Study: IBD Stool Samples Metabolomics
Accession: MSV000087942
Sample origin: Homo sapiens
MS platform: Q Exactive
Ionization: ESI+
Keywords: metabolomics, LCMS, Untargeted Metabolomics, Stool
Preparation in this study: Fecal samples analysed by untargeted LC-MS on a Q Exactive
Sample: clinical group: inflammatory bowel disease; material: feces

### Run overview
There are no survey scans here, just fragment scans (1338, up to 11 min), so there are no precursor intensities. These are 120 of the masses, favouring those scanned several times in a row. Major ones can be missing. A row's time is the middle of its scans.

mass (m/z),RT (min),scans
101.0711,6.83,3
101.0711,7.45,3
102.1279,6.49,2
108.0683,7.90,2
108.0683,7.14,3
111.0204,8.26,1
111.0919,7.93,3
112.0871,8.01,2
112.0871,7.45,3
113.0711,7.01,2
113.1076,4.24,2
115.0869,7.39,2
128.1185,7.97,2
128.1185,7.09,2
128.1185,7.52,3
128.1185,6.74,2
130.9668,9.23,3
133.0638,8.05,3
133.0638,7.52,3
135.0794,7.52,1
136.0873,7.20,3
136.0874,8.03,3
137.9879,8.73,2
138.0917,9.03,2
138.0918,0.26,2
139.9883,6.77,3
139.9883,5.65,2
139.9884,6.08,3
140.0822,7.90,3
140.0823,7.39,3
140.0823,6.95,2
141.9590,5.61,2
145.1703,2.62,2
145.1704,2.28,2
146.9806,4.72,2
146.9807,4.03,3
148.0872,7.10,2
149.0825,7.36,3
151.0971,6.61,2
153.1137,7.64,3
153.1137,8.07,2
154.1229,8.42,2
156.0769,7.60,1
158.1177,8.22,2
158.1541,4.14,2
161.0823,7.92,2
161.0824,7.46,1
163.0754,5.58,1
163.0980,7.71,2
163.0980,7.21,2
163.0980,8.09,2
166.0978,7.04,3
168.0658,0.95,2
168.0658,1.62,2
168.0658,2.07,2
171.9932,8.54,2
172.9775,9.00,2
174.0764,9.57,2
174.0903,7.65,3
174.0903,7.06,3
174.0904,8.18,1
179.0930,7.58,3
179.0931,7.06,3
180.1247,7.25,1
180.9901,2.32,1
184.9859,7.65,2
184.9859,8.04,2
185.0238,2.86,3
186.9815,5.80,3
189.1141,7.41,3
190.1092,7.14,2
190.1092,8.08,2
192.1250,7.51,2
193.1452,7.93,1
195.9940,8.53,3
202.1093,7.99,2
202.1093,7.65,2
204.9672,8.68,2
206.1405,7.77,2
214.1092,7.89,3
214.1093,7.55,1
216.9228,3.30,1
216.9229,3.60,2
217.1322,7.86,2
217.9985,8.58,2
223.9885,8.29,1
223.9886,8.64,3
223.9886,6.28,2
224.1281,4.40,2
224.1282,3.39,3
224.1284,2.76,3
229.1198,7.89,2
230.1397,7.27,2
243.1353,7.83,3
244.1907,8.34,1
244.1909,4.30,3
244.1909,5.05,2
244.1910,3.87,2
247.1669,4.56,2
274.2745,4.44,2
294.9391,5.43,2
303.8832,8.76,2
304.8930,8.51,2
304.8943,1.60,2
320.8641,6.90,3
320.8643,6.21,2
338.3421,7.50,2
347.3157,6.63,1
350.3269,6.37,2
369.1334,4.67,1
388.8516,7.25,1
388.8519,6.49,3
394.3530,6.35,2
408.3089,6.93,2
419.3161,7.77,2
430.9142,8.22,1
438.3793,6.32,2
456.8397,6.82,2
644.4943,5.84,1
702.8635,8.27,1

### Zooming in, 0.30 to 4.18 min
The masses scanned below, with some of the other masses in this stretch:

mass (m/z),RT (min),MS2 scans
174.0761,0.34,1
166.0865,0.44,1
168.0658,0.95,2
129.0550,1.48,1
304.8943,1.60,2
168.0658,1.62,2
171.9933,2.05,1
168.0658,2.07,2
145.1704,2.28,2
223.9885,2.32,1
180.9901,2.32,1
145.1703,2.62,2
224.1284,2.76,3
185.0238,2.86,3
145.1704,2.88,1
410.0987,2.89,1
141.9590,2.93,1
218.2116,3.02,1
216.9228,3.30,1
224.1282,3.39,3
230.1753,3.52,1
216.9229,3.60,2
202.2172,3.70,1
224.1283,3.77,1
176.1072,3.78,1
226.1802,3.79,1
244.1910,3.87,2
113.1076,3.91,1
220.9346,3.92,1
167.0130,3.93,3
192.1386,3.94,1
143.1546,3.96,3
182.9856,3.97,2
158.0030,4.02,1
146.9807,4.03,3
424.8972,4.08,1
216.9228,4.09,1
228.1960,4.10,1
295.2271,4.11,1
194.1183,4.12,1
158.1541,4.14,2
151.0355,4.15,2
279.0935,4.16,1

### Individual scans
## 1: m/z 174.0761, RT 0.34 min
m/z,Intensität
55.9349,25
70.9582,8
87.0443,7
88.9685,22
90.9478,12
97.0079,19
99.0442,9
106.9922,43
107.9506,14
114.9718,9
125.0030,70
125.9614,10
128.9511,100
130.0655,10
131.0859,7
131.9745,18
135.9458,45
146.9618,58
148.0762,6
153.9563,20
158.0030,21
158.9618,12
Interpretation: The ion is C7H12NO4+. This scan alone may not settle the call. Some main peaks are unassigned, so the spectrum may be mixed.

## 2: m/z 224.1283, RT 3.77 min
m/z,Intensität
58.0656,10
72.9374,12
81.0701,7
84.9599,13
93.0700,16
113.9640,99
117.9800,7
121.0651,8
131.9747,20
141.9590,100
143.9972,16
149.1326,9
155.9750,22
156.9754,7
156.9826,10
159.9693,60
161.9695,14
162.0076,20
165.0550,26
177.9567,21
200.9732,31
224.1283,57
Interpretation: Tentative composition C12H18NO3+. This spectrum alone may not be enough to confirm it. Some main peaks are unassigned, so the spectrum may be mixed.

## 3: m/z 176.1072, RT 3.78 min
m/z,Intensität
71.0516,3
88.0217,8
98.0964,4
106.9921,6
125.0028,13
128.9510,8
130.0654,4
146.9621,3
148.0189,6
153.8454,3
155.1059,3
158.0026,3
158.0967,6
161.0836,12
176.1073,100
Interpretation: The ion is C11H14NO+. This scan alone may not settle the call.

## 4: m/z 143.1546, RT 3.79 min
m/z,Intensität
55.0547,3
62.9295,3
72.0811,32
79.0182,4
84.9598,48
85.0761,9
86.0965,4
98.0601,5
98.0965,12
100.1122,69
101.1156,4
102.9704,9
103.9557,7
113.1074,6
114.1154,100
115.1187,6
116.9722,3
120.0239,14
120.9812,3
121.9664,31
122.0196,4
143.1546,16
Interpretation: Ion C8H19N2+, likely [M+H]+ of C8H18N2; structure open.
Peak formulas, by exact mass: 72.0811 C4H10N+ loss of C4H9N | 85.0761 C4H9N2+ loss of C4H10 | 86.0965 C5H12N+ loss of C3H7N | 98.0965 C6H12N+ loss of C2H7N | 100.1122 C6H14N+ loss of C2H5N | 113.1074 C6H13N2+ loss of C2H6 | 143.1546 precursor

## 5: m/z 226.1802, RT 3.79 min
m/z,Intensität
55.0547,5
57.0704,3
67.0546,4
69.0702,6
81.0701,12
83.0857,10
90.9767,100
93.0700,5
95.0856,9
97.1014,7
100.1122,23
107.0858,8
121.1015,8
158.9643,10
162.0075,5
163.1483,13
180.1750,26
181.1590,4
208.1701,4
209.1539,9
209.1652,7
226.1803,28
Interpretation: Tentative composition C13H24NO2+.

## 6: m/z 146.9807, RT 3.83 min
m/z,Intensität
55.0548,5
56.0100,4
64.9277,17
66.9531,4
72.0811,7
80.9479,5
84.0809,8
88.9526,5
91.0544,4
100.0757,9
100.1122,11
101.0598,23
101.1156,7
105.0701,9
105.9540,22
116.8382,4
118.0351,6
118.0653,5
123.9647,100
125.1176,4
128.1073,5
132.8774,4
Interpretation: Likely inorganic or metal-containing ion. This scan alone may not settle the call.

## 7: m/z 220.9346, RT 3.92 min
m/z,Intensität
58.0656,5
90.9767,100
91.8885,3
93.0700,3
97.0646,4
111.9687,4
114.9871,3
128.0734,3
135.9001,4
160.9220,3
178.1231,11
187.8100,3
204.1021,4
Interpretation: Likely inorganic or metal-containing ion.

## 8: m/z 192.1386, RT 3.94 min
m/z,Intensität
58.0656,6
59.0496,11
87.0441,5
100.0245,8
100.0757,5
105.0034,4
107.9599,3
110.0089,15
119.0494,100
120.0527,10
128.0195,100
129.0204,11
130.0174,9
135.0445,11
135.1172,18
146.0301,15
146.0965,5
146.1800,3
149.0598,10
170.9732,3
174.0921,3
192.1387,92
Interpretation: Tentative composition C12H18NO+.

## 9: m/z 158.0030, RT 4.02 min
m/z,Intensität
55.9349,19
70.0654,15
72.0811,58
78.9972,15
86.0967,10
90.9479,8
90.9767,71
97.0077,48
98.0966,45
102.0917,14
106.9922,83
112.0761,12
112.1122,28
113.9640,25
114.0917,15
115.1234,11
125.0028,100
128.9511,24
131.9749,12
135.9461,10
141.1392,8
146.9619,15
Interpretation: Unassigned.

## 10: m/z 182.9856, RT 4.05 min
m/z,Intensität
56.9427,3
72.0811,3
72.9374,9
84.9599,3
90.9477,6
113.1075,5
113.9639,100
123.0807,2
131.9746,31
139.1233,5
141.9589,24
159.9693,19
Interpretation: Likely inorganic or metal-containing ion.

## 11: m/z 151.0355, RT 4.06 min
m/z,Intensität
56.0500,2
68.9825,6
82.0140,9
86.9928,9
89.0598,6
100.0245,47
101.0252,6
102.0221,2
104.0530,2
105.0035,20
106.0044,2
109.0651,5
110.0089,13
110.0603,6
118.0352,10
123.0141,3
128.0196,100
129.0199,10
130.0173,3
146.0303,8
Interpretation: Reads as magnesium adduct ion (MgC5H7N2O2+).

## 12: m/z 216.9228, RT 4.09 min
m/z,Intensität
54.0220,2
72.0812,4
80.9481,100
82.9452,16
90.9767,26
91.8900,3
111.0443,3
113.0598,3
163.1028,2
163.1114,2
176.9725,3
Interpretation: Reads as salt cluster ion (C2O2ClF3Na3+).

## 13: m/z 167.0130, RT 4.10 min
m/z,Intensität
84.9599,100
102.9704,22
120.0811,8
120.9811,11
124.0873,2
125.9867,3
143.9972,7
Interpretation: Reads as calcium adduct ion (CaC5H7N2O2+).

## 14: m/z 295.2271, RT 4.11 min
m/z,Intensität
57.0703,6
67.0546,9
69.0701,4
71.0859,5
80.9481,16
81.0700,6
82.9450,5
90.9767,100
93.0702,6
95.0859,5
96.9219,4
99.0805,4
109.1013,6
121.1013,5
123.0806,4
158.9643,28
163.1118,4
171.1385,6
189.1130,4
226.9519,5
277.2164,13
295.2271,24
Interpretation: Ion C18H31O3+, likely [M+H]+ of C18H30O3; structure open. Some main peaks are unassigned, so the spectrum may be mixed.

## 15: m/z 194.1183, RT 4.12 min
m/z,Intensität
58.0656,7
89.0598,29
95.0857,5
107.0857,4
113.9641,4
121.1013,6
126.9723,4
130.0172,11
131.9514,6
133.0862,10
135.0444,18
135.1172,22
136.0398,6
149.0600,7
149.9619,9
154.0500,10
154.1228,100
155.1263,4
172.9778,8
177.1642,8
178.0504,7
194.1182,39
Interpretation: Tentative composition C11H16NO2+.
Structure candidates for C11H16NO2 [M]+, most likely first: 37% (3-carboxyphenyl)methyl-trimethylazanium, C[N+](C)(C)Cc1cccc(C(=O)O)c1 | 11% (4-carboxyphenyl)methyl-trimethylazanium, C[N+](C)(C)Cc1ccc(C(=O)O)cc1 | 52% other
Peak formulas, by exact mass: 58.0656 C3H8N+ loss of C8H8O2 | 95.0857 C7H11+ loss of C4H5NO2 | 121.1013 C9H13+ loss of C2H3NO2 | 135.0444 C8H7O2+ loss of C3H9N | 135.1172 C10H15+ loss of CHNO2 | 136.0398 C7H6NO2+ loss of C4H10 | 149.0600 C9H9O2+ loss of C2H7N | 194.1182 precursor

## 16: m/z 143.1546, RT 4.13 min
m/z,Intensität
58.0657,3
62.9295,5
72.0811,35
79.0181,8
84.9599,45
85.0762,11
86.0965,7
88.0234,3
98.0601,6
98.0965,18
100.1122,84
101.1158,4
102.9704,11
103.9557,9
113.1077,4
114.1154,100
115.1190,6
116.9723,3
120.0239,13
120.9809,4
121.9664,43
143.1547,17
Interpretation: Ion C8H19N2+, likely [M+H]+ of C8H18N2; structure open.
Peak formulas, by exact mass: 72.0811 C4H10N+ loss of C4H9N | 85.0762 C4H9N2+ loss of C4H10 | 86.0965 C5H12N+ loss of C3H7N | 98.0965 C6H12N+ loss of C2H7N | 100.1122 C6H14N+ loss of C2H5N | 113.1077 C6H13N2+ loss of C2H6 | 143.1547 precursor

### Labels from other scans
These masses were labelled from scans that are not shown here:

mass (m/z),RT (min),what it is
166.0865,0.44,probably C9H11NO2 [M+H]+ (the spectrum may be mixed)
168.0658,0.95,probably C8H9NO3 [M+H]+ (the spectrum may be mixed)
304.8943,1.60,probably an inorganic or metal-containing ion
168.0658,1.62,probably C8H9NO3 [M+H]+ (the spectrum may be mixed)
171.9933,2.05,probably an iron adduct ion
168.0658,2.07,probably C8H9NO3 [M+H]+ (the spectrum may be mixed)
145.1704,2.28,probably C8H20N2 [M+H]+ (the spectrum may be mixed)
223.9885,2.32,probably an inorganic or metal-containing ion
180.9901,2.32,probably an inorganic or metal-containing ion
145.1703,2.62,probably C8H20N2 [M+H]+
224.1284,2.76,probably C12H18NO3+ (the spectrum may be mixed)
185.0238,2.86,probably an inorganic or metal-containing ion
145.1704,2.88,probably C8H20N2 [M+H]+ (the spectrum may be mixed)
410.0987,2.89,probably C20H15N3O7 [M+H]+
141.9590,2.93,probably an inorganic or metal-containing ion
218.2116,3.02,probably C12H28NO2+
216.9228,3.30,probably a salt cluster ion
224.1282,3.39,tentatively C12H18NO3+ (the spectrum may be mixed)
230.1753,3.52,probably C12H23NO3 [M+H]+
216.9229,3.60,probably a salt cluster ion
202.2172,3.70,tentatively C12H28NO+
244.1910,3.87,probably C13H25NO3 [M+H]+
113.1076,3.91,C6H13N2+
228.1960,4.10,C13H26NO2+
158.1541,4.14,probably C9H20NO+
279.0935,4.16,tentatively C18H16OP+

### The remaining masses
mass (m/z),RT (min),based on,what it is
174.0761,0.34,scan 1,probably C7H12NO4+ (the spectrum may be mixed)
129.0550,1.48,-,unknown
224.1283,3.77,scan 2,tentatively C12H18NO3+ (the spectrum may be mixed)
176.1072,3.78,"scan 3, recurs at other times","probably C11H14NO+ (perhaps background, or a peak's tail)"
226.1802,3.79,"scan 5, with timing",probably [M+H-H2O]+ of the molecule that gives 244.1910 (C13H25NO3)
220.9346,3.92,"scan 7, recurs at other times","probably an inorganic or metal-containing ion (perhaps background, or a peak's tail)"
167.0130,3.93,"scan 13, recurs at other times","probably a calcium adduct ion (perhaps background, or a peak's tail)"
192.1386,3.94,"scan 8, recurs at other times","tentatively C12H18NO+ (perhaps background, or a peak's tail)"
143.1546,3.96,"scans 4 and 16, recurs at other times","probably C8H18N2 [M+H]+ (perhaps background, or a peak's tail)"
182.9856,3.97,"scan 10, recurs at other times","probably an inorganic or metal-containing ion (perhaps background, or a peak's tail)"
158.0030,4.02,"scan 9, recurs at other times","unknown (perhaps background, or a peak's tail)"
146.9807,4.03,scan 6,probably an inorganic or metal-containing ion
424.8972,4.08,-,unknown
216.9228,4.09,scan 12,probably a salt cluster ion
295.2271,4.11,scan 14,probably C18H30O3 [M+H]+ (the spectrum may be mixed)
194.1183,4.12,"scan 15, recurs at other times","tentatively C11H16NO2+ (perhaps background, or a peak's tail)"
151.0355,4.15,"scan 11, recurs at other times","probably a magnesium adduct ion (perhaps background, or a peak's tail)"

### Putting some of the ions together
- At 3.87 min, 2 masses probably come from one molecule, C13H25NO3: 244.1910 [M+H]+ and 226.1802 [M+H-H2O]+.